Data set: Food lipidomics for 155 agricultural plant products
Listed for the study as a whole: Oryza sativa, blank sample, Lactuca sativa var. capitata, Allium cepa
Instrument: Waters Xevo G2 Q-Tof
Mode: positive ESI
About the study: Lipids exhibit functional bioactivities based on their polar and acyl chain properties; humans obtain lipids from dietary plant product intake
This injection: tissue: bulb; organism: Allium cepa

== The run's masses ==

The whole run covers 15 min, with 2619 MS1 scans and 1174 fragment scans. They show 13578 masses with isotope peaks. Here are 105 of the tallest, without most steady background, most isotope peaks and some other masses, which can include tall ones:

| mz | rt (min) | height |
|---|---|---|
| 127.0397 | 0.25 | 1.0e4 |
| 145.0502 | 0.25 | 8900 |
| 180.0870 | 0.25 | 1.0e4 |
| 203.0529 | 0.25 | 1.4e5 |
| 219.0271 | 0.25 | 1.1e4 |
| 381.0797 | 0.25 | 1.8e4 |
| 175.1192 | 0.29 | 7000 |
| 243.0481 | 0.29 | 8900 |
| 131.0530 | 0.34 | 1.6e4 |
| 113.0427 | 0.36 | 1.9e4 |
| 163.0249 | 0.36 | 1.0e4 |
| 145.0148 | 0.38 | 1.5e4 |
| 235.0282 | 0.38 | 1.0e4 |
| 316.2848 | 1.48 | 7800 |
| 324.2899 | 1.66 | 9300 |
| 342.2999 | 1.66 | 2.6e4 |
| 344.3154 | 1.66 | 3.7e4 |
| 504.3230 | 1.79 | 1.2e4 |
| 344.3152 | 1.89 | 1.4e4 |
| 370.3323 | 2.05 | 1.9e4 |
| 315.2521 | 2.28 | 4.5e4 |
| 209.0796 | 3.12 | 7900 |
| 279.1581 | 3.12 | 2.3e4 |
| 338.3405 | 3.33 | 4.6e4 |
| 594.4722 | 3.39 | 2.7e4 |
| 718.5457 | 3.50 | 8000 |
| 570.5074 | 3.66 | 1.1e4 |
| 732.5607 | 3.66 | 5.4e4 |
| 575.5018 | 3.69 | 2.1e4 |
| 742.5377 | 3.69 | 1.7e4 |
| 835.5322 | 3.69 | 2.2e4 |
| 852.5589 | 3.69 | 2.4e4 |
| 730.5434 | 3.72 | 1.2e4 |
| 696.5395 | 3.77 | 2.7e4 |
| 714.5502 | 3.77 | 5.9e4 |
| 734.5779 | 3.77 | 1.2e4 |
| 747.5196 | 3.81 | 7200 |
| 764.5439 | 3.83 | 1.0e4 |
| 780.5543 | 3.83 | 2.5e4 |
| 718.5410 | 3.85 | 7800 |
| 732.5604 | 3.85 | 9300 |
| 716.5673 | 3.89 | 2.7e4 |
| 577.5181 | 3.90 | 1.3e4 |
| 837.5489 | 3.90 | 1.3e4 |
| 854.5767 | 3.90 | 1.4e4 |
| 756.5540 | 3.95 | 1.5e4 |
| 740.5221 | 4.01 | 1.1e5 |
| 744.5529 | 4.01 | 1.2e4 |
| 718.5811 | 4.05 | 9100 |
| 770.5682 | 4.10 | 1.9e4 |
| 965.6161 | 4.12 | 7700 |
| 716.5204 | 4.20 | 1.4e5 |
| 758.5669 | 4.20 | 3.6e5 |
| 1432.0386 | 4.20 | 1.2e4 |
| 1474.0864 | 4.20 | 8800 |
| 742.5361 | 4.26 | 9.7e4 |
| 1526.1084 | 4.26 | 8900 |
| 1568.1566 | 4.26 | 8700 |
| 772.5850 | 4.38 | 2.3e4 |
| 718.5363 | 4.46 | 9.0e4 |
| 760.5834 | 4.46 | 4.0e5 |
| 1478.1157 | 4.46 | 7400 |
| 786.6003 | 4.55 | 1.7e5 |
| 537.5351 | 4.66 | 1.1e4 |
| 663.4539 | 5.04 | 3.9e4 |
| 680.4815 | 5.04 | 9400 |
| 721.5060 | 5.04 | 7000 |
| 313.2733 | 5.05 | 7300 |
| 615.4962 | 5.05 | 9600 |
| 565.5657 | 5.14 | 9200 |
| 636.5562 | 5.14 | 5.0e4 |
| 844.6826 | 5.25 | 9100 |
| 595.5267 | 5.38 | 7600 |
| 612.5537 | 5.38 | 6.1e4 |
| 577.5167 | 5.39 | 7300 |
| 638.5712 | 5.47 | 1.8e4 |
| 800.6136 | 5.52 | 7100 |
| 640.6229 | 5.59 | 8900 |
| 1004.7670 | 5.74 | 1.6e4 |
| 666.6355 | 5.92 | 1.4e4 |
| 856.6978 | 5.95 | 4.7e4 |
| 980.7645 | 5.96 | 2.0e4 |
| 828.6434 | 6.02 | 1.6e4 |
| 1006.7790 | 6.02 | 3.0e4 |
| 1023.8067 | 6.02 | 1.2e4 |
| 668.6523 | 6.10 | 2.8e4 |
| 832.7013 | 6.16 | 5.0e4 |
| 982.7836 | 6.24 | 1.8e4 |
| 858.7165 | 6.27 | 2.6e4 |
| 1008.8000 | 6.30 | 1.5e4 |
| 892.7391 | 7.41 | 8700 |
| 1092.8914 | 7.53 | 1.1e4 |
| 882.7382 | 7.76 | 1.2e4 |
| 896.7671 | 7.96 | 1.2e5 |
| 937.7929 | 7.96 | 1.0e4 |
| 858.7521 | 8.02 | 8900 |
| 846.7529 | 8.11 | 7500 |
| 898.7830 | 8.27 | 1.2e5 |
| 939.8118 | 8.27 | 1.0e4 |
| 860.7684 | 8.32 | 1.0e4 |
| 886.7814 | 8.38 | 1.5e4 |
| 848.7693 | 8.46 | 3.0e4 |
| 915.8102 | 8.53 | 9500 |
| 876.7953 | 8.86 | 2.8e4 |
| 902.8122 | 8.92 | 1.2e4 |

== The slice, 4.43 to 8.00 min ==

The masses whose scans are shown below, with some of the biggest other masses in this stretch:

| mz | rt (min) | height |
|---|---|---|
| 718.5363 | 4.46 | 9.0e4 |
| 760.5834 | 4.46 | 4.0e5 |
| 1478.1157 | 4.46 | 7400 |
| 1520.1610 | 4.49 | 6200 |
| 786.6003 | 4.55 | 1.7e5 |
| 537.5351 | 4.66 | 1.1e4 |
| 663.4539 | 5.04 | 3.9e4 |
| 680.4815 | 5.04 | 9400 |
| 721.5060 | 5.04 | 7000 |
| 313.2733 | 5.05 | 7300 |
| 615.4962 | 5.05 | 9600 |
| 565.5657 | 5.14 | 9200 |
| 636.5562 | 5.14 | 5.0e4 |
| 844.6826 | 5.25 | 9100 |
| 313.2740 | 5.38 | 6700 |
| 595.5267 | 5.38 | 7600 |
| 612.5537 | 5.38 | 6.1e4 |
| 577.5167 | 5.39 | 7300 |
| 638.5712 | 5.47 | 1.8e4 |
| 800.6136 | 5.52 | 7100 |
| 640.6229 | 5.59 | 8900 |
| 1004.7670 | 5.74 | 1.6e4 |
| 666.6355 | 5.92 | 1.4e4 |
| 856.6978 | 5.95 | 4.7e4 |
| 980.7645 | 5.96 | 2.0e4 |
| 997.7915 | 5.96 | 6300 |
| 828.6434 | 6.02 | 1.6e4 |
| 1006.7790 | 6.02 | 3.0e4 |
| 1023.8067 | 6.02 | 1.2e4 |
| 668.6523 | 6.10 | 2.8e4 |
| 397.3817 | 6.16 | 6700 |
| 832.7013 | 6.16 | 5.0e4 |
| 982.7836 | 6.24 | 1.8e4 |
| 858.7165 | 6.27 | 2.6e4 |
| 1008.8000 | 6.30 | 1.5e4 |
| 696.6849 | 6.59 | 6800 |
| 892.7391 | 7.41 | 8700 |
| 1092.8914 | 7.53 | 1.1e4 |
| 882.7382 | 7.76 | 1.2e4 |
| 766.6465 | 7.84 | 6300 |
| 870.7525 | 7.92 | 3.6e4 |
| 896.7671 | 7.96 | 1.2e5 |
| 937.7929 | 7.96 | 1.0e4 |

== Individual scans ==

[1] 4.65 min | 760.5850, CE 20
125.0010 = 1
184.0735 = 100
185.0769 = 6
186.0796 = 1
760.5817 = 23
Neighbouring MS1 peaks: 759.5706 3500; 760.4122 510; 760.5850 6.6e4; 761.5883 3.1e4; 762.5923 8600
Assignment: Likely formula C42H82NO8P ([M+H]+, ion C42H83NO8P+). Likely class: Glycerophospholipids.
Peak assignments:
- 184.0735 C5H15NO4P+
- 760.5817 C42H83NO8P+ (precursor)

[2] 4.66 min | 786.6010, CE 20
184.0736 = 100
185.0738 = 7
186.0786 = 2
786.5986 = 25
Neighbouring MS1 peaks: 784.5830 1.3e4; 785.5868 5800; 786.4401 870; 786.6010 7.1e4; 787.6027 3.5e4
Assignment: Ion formula C44H85NO8P+; adduct and structure open. Likely class: Glycerophospholipids.
Peak assignments:
- 184.0736 C5H15NO4P+
- 786.5986 C44H85NO8P+ (precursor)

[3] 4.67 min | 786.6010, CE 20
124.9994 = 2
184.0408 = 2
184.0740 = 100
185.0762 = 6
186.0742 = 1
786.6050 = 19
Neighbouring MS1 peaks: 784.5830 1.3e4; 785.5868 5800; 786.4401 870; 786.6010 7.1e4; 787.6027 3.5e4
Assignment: Lipid: PC 36:2 (C44H84NO8P, [M+H]+). Only the total of carbons and double bonds is known.
Peak assignments:
- 184.0740 C5H15NO4P+
- 786.6050 C44H85NO8P+ (precursor)

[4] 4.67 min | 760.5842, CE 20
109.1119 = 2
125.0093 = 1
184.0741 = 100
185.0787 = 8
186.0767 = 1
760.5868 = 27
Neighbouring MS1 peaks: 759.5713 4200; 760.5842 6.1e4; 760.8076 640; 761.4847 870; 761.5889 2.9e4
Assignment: Level 3: PC 34:1 | C42H82NO8P | [M+H]+. Sum composition; the individual chains are not resolved.

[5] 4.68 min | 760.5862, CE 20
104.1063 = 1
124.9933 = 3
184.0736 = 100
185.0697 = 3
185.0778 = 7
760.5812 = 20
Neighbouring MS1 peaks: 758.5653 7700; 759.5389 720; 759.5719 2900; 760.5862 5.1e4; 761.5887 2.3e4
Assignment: PC 34:1, C42H82NO8P, [M+H]+; phosphatidylcholine by its class-specific fragments.
Peak assignments:
- 184.0736 C5H15NO4P+
- 760.5812 C42H83NO8P+ (precursor)

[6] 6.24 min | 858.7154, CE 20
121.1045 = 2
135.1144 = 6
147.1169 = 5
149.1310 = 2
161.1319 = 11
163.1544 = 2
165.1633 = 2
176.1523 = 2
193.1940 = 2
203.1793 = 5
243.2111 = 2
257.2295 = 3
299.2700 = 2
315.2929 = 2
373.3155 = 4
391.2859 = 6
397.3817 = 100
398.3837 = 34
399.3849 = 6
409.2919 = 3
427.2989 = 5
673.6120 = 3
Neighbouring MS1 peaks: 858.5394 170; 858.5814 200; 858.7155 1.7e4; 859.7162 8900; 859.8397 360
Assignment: Sitoindoside II, CCCCCCCCC=CCCCCCCCC(=O)OCC1OC(OC2CCC3(C)C(=CCC4C3CCC3(C)C(C(C)CCC(CC)C(C)C)CCC43)C2)C(O)C(O)C1O or a close isomer (C53H92O7, [M+NH4]+). Likely class: Steroids and steroid derivatives.
Structure candidates for C53H92O7 [M+NH4]+, most likely first:
- 0.42 Sitoindoside II, CCCCCCCCC=CCCCCCCCC(=O)OCC1OC(OC2CCC3(C)C(=CCC4C3CCC3(C)C(C(C)CCC(CC)C(C)C)CCC43)C2)C(O)C(O)C1O
- 0.58 other
Peak assignments:
- 147.1169 C11H15+
- 161.1319 C12H17+
- 203.1793 C15H23+
- 391.2859 C24H39O4+
- 397.3817 C29H49+
- 427.2989 C31H39O+

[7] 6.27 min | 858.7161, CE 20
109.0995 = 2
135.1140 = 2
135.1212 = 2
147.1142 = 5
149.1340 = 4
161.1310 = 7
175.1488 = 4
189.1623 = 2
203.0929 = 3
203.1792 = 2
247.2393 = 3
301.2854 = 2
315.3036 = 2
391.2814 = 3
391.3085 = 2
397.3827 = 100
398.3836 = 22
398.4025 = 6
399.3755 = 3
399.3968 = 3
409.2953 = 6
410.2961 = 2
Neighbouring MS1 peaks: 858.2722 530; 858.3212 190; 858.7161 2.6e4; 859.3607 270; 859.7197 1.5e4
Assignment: C53H92O7, [M+NH4]+: *OCC1OC(OC2CCC3(C)C(=CCC4C3CCC3(C)C(C(C)CCC(CC)C(C)C)CCC43)C2)C(O)C(O)C1O with * = one 18:1 acyl chain or an isomer (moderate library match).
Peak assignments:
- 175.1488 C13H19+
- 391.2814 C24H39O4+
- 397.3827 C29H49+

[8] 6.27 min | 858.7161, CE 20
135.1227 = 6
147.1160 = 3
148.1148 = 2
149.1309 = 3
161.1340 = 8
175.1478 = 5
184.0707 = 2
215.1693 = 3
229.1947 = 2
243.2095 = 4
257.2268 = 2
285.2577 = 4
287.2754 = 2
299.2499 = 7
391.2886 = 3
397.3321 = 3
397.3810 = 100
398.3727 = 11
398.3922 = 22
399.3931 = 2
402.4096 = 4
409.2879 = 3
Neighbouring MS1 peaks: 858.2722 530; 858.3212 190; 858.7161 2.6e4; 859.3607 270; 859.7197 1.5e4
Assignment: Sitoindoside II, CCCCCCCCC=CCCCCCCCC(=O)OCC1OC(OC2CCC3(C)C(=CCC4C3CCC3(C)C(C(C)CCC(CC)C(C)C)CCC43)C2)C(O)C(O)C1O or a close isomer (C53H92O7, [M+NH4]+). Likely class: Steroids and steroid derivatives.
Structure candidates for C53H92O7 [M+NH4]+, most likely first:
- 0.39 Sitoindoside II, CCCCCCCCC=CCCCCCCCC(=O)OCC1OC(OC2CCC3(C)C(=CCC4C3CCC3(C)C(C(C)CCC(CC)C(C)C)CCC43)C2)C(O)C(O)C1O
- 0.61 other
Peak assignments:
- 175.1478 C13H19+
- 397.3810 C29H49+

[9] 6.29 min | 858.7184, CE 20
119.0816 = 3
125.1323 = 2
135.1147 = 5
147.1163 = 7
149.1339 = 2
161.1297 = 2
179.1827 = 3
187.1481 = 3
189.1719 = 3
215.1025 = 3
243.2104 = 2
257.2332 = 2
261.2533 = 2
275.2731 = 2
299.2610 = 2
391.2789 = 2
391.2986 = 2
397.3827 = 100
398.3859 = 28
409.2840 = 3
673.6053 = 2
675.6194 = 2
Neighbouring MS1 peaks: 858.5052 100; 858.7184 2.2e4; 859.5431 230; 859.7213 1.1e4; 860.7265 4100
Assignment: Sitoindoside II, CCCCCCCCC=CCCCCCCCC(=O)OCC1OC(OC2CCC3(C)C(=CCC4C3CCC3(C)C(C(C)CCC(CC)C(C)C)CCC43)C2)C(O)C(O)C1O or a close isomer (C53H92O7, [M+NH4]+). Likely class: Steroids and steroid derivatives.
Structure candidates for C53H92O7 [M+NH4]+, most likely first:
- 0.40 Sitoindoside II, CCCCCCCCC=CCCCCCCCC(=O)OCC1OC(OC2CCC3(C)C(=CCC4C3CCC3(C)C(C(C)CCC(CC)C(C)C)CCC43)C2)C(O)C(O)C1O
- 0.60 other
Peak assignments:
- 147.1163 C11H15+
- 397.3827 C29H49+

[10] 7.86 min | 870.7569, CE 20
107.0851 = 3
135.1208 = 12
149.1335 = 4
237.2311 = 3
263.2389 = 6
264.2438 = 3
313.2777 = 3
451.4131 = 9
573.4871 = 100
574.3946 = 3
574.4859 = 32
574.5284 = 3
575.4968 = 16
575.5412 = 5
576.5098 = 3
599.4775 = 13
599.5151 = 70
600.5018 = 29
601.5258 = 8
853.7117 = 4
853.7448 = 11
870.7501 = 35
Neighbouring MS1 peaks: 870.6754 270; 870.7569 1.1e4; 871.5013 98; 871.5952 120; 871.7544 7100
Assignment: Ion formula C55H100NO6+; adduct and structure open. Likely class: Glycerolipids.
Peak assignments:
- 149.1335 C11H17+
- 263.2389 C18H31O+
- 451.4131 C29H55O3+
- 573.4871 C37H65O4+
- 574.4859 C36H64NO4+
- 575.5412 C38H71O3+
- 600.5018 C38H66NO4+
- 870.7501 C55H100NO6+ (precursor)

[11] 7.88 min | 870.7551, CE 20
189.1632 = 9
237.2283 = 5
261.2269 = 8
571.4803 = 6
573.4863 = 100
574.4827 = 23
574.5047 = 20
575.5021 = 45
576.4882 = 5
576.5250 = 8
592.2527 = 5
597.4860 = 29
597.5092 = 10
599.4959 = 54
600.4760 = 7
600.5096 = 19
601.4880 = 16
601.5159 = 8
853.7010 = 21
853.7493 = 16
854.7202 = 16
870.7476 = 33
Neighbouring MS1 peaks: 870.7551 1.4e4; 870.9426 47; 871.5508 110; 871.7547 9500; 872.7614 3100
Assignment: Ion formula C55H100NO6+; adduct and structure open. Likely class: Glycerolipids.
Peak assignments:
- 189.1632 C14H21+
- 573.4863 C37H65O4+
- 574.4827 C36H64NO4+
- 574.5047 C33H68NO6+
- 575.5021 C37H67O4+
- 597.4860 C39H65O4+
- 597.5092 C36H69O6+
- 854.7202 C54H96NO6+ loss of CH4
- 870.7476 C55H100NO6+ (precursor)

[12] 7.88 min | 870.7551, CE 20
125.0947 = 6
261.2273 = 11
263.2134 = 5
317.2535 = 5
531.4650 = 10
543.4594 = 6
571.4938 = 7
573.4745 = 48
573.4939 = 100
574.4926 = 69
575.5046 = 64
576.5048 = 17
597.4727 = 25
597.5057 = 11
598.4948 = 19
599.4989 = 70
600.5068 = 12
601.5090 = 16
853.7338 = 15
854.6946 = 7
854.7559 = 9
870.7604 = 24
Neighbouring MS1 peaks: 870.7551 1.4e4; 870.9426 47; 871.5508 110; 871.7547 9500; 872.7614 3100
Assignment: Ion formula C55H100NO6+; adduct and structure open. Likely class: Glycerolipids.
Peak assignments:
- 543.4594 C32H63O6+
- 571.4938 C34H67O6+
- 575.5046 C37H67O4+
- 597.5057 C36H69O6+
- 599.4989 C39H67O4+
- 853.7338 C55H97O6+ loss of NH3
- 870.7604 C55H100NO6+ (precursor)

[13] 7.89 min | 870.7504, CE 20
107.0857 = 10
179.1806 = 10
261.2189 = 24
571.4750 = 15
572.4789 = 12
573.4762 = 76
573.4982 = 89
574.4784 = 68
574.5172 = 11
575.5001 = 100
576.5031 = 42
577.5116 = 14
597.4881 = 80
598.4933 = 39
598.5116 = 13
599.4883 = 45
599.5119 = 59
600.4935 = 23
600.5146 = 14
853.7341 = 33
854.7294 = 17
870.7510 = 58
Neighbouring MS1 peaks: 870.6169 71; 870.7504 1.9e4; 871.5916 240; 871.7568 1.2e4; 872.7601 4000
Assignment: Ion formula C55H100NO6+; adduct and structure open. Likely class: Glycerolipids.
Peak assignments:
- 107.0857 C8H11+
- 179.1806 C13H23+
- 571.4750 C37H63O4+
- 574.4784 C36H64NO4+
- 574.5172 C37H68NO3+
- 575.5001 C37H67O4+
- 597.4881 C39H65O4+
- 853.7341 C55H97O6+ loss of NH3
- 854.7294 C54H96NO6+ loss of CH4
- 870.7510 C55H100NO6+ (precursor)

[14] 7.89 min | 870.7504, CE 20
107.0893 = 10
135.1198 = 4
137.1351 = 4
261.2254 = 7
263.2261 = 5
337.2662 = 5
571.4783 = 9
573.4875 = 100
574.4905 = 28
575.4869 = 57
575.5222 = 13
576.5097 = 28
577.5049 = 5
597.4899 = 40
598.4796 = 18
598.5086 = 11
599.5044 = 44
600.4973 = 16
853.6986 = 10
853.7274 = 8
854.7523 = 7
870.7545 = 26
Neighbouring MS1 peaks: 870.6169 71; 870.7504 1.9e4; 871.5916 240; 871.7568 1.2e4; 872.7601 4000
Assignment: Ion formula C55H100NO6+; adduct and structure open. Likely class: Glycerolipids.
Peak assignments:
- 573.4875 C37H65O4+
- 575.5222 C34H71O6+
- 597.4899 C39H65O4+
- 598.4796 C38H64NO4+
- 598.5086 C35H68NO6+
- 599.5044 C39H67O4+
- 600.4973 C38H66NO4+
- 853.7274 C55H97O6+ loss of NH3
- 870.7545 C55H100NO6+ (precursor)

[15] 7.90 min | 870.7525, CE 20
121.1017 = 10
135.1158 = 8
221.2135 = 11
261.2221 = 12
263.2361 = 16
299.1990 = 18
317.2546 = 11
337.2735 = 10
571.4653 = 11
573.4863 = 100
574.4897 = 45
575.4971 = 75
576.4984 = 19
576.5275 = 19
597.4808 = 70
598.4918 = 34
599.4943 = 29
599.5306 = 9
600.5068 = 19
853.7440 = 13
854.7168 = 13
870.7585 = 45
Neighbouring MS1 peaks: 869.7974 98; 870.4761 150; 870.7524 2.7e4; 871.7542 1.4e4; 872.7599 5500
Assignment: Ion formula C55H100NO6+; adduct and structure open. Likely class: Glycerolipids.
Peak assignments:
- 121.1017 C9H13+
- 135.1158 C10H15+
- 261.2221 C18H29O+
- 263.2361 C18H31O+
- 299.1990 C20H27O2+
- 337.2735 C21H37O3+
- 573.4863 C37H65O4+
- 854.7168 C54H96NO6+ loss of CH4
- 870.7585 C55H100NO6+ (precursor)

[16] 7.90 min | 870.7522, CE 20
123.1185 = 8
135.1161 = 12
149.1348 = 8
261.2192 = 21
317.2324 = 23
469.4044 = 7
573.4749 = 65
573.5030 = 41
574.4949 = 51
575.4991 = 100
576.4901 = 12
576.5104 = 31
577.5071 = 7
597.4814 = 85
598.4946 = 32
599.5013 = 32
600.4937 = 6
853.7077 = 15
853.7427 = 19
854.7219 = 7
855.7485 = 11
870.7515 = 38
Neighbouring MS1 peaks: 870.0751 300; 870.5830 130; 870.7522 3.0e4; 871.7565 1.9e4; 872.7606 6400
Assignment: Ion formula C55H100NO6+; adduct and structure open.
Peak assignments:
- 135.1161 C10H15+
- 261.2192 C18H29O+
- 317.2324 C17H33O5+
- 469.4044 C32H53O2+
- 575.4991 C37H67O4+
- 599.5013 C39H67O4+
- 600.4937 C38H66NO4+
- 854.7219 C54H96NO6+ loss of CH4
- 870.7515 C55H100NO6+ (precursor)

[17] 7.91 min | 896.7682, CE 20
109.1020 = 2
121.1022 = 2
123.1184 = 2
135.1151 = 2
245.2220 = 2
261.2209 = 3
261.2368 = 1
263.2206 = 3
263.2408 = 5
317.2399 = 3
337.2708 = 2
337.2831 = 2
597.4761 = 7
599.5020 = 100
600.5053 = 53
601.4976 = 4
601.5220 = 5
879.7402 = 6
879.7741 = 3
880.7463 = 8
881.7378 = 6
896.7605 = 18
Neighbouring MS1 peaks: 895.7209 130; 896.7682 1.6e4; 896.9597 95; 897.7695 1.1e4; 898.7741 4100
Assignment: Level 3: TG 54:6 | C57H98O6 | [M+NH4]+.
Peak assignments:
- 599.5020 C39H67O4+
- 601.5220 C39H69O4+
- 879.7402 C57H99O6+ loss of NH3
- 880.7463 C56H98NO6+ loss of CH4
- 896.7605 C57H102NO6+ (precursor)

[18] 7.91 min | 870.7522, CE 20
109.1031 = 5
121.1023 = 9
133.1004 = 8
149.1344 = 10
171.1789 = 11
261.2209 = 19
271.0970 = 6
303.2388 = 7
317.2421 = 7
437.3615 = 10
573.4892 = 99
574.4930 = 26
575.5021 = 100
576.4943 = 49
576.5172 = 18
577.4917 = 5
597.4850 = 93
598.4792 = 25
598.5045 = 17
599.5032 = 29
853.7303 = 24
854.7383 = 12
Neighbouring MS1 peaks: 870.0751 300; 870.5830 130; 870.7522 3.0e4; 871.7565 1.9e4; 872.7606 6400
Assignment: Ion formula C55H100NO6+; adduct and structure open. Likely class: Glycerolipids.
Peak assignments:
- 121.1023 C9H13+
- 133.1004 C10H13+
- 261.2209 C18H29O+
- 271.0970 C16H15O4+
- 437.3615 C27H49O4+
- 573.4892 C37H65O4+
- 575.5021 C37H67O4+
- 576.4943 C36H66NO4+
- 576.5172 C33H70NO6+
- 597.4850 C39H65O4+
- 598.4792 C38H64NO4+
- 598.5045 C35H68NO6+
- 599.5032 C39H67O4+
- 853.7303 C55H97O6+ loss of NH3

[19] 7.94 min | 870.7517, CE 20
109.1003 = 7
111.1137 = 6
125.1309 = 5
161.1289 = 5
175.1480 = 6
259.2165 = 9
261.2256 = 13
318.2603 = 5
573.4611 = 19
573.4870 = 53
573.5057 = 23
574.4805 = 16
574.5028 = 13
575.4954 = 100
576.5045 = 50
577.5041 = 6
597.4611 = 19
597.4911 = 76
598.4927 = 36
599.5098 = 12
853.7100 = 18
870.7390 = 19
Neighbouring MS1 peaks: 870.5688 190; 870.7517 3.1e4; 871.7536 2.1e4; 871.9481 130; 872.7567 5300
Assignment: Ion formula C55H100NO6+; adduct and structure open. Likely class: Glycerolipids.
Peak assignments:
- 109.1003 C8H13+
- 175.1480 C13H19+
- 573.4870 C37H65O4+
- 573.5057 C34H69O6+
- 574.4805 C36H64NO4+
- 574.5028 C33H68NO6+
- 597.4911 C39H65O4+

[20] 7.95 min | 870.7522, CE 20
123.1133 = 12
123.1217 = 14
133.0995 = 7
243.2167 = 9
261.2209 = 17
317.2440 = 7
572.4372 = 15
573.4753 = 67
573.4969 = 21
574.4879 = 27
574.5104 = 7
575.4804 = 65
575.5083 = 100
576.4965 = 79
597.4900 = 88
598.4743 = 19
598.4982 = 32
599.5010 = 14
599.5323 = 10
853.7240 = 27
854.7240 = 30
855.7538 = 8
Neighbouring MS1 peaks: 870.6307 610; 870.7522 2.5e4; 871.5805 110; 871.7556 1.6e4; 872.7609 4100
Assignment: Ion formula C55H100NO6+; adduct and structure open. Likely class: Glycerolipids.
Peak assignments:
- 261.2209 C18H29O+
- 574.4879 C36H64NO4+
- 575.5083 C37H67O4+
- 576.4965 C36H66NO4+
- 597.4900 C39H65O4+
- 853.7240 C55H97O6+ loss of NH3
- 854.7240 C54H96NO6+ loss of CH4

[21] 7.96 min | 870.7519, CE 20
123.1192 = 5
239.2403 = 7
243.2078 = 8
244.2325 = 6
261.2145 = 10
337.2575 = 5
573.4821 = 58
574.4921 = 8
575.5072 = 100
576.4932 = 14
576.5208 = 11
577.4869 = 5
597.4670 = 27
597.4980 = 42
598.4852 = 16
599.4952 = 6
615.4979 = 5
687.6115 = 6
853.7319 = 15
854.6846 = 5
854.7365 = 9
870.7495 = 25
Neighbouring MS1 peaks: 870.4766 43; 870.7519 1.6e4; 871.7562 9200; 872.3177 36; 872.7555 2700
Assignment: Ion formula C55H100NO6+; adduct and structure open.
Peak assignments:
- 337.2575 C17H37O6+
- 575.5072 C37H67O4+
- 576.5208 C33H70NO6+
- 577.4869 C36H65O5+
- 598.4852 C38H64NO4+
- 615.4979 C39H67O5+
- 853.7319 C55H97O6+ loss of NH3
- 870.7495 C55H100NO6+ (precursor)

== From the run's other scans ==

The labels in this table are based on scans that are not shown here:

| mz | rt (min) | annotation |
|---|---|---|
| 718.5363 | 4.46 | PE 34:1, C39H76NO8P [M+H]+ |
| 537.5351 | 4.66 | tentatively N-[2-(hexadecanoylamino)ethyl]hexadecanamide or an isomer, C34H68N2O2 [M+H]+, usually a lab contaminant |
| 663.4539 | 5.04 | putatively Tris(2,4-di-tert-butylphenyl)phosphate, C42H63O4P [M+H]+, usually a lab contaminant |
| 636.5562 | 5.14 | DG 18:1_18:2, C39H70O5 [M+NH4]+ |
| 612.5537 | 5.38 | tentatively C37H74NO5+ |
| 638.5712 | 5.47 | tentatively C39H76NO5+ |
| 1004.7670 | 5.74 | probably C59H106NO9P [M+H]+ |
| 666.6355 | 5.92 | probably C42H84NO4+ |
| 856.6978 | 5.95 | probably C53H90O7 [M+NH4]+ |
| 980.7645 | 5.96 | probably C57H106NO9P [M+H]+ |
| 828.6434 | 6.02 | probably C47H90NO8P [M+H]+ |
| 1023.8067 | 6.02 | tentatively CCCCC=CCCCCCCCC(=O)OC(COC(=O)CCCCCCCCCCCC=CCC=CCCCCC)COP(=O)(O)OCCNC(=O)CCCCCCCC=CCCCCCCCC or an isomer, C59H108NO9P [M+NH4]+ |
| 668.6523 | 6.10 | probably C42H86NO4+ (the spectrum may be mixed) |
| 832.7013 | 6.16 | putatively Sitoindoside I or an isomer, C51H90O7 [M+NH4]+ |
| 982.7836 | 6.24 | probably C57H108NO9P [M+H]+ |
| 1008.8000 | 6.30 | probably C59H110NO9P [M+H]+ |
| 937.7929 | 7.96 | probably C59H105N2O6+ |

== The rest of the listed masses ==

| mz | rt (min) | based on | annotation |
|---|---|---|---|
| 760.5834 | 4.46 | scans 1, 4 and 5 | PC 34:1, C42H82NO8P [M+H]+ |
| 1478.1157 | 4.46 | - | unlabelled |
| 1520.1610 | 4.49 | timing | probably [2M+H]+ of the molecule that gives 760.5834 (PC 34:1) |
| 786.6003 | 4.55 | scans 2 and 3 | PC 36:2, C44H84NO8P [M+H]+ |
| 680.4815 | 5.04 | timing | probably [M+NH4]+ of the molecule that gives 663.4539 (putatively Tris(2,4-di-tert-butylphenyl)phosphate), usually a lab contaminant |
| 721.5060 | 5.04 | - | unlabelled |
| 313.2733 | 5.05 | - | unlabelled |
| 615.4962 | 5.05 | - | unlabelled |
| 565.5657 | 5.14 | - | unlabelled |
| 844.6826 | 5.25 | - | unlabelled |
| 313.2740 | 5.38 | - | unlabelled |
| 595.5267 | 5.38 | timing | probably [M+H]+ of the molecule that gives 612.5537 (tentatively C37H70O5) |
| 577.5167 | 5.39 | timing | probably [M+H-H2O]+ of the molecule that gives 612.5537 (tentatively C37H70O5) |
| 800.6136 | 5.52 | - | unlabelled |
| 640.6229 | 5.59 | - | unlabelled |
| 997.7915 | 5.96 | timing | probably [M+NH4]+ of the molecule that gives 980.7645 (C57H106NO9P) |
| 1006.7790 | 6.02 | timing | probably [M+H]+ of the molecule that gives 1023.8067 (C59H108NO9P) |
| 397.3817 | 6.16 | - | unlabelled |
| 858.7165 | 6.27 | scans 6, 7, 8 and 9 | Sitoindoside II or an isomer, C53H92O7 [M+NH4]+ |
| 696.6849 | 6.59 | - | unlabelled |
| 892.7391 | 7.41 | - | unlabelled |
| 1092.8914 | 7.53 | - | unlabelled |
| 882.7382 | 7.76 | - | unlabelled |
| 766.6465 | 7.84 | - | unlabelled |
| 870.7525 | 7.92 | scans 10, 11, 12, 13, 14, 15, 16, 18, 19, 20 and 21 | C55H100NO6+ |
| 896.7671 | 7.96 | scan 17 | TG 54:6, C57H98O6 [M+NH4]+ |

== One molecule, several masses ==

- At 4.46 min, 2 masses probably come from one molecule, PC 34:1 (C42H82NO8P): 760.5834 [M+H]+ and 1520.1610 [2M+H]+.
- At 5.04 min, 2 masses probably come from one molecule, putatively Tris(2,4-di-tert-butylphenyl)phosphate (C42H63O4P), usually a lab contaminant: 663.4539 [M+H]+ and 680.4815 [M+NH4]+.
- At 5.38 min, 3 masses probably come from one molecule, C37H70O5: 612.5537 [M+NH4]+, 595.5267 [M+H]+ and 577.5167 [M+H-H2O]+.
- At 5.96 min, 2 masses probably come from one molecule, C57H106NO9P: 980.7645 [M+H]+ and 997.7915 [M+NH4]+.
- At 6.02 min, 2 masses probably come from one molecule, tentatively CCCCC=CCCCCCCCC(=O)OC(COC(=O)CCCCCCCCCCCC=CCC=CCCCCC)COP(=O)(O)OCCNC(=O)CCCCCCCC=CCCCCCCCC or an isomer (C59H108NO9P): 1023.8067 [M+NH4]+ and 1006.7790 [M+H]+.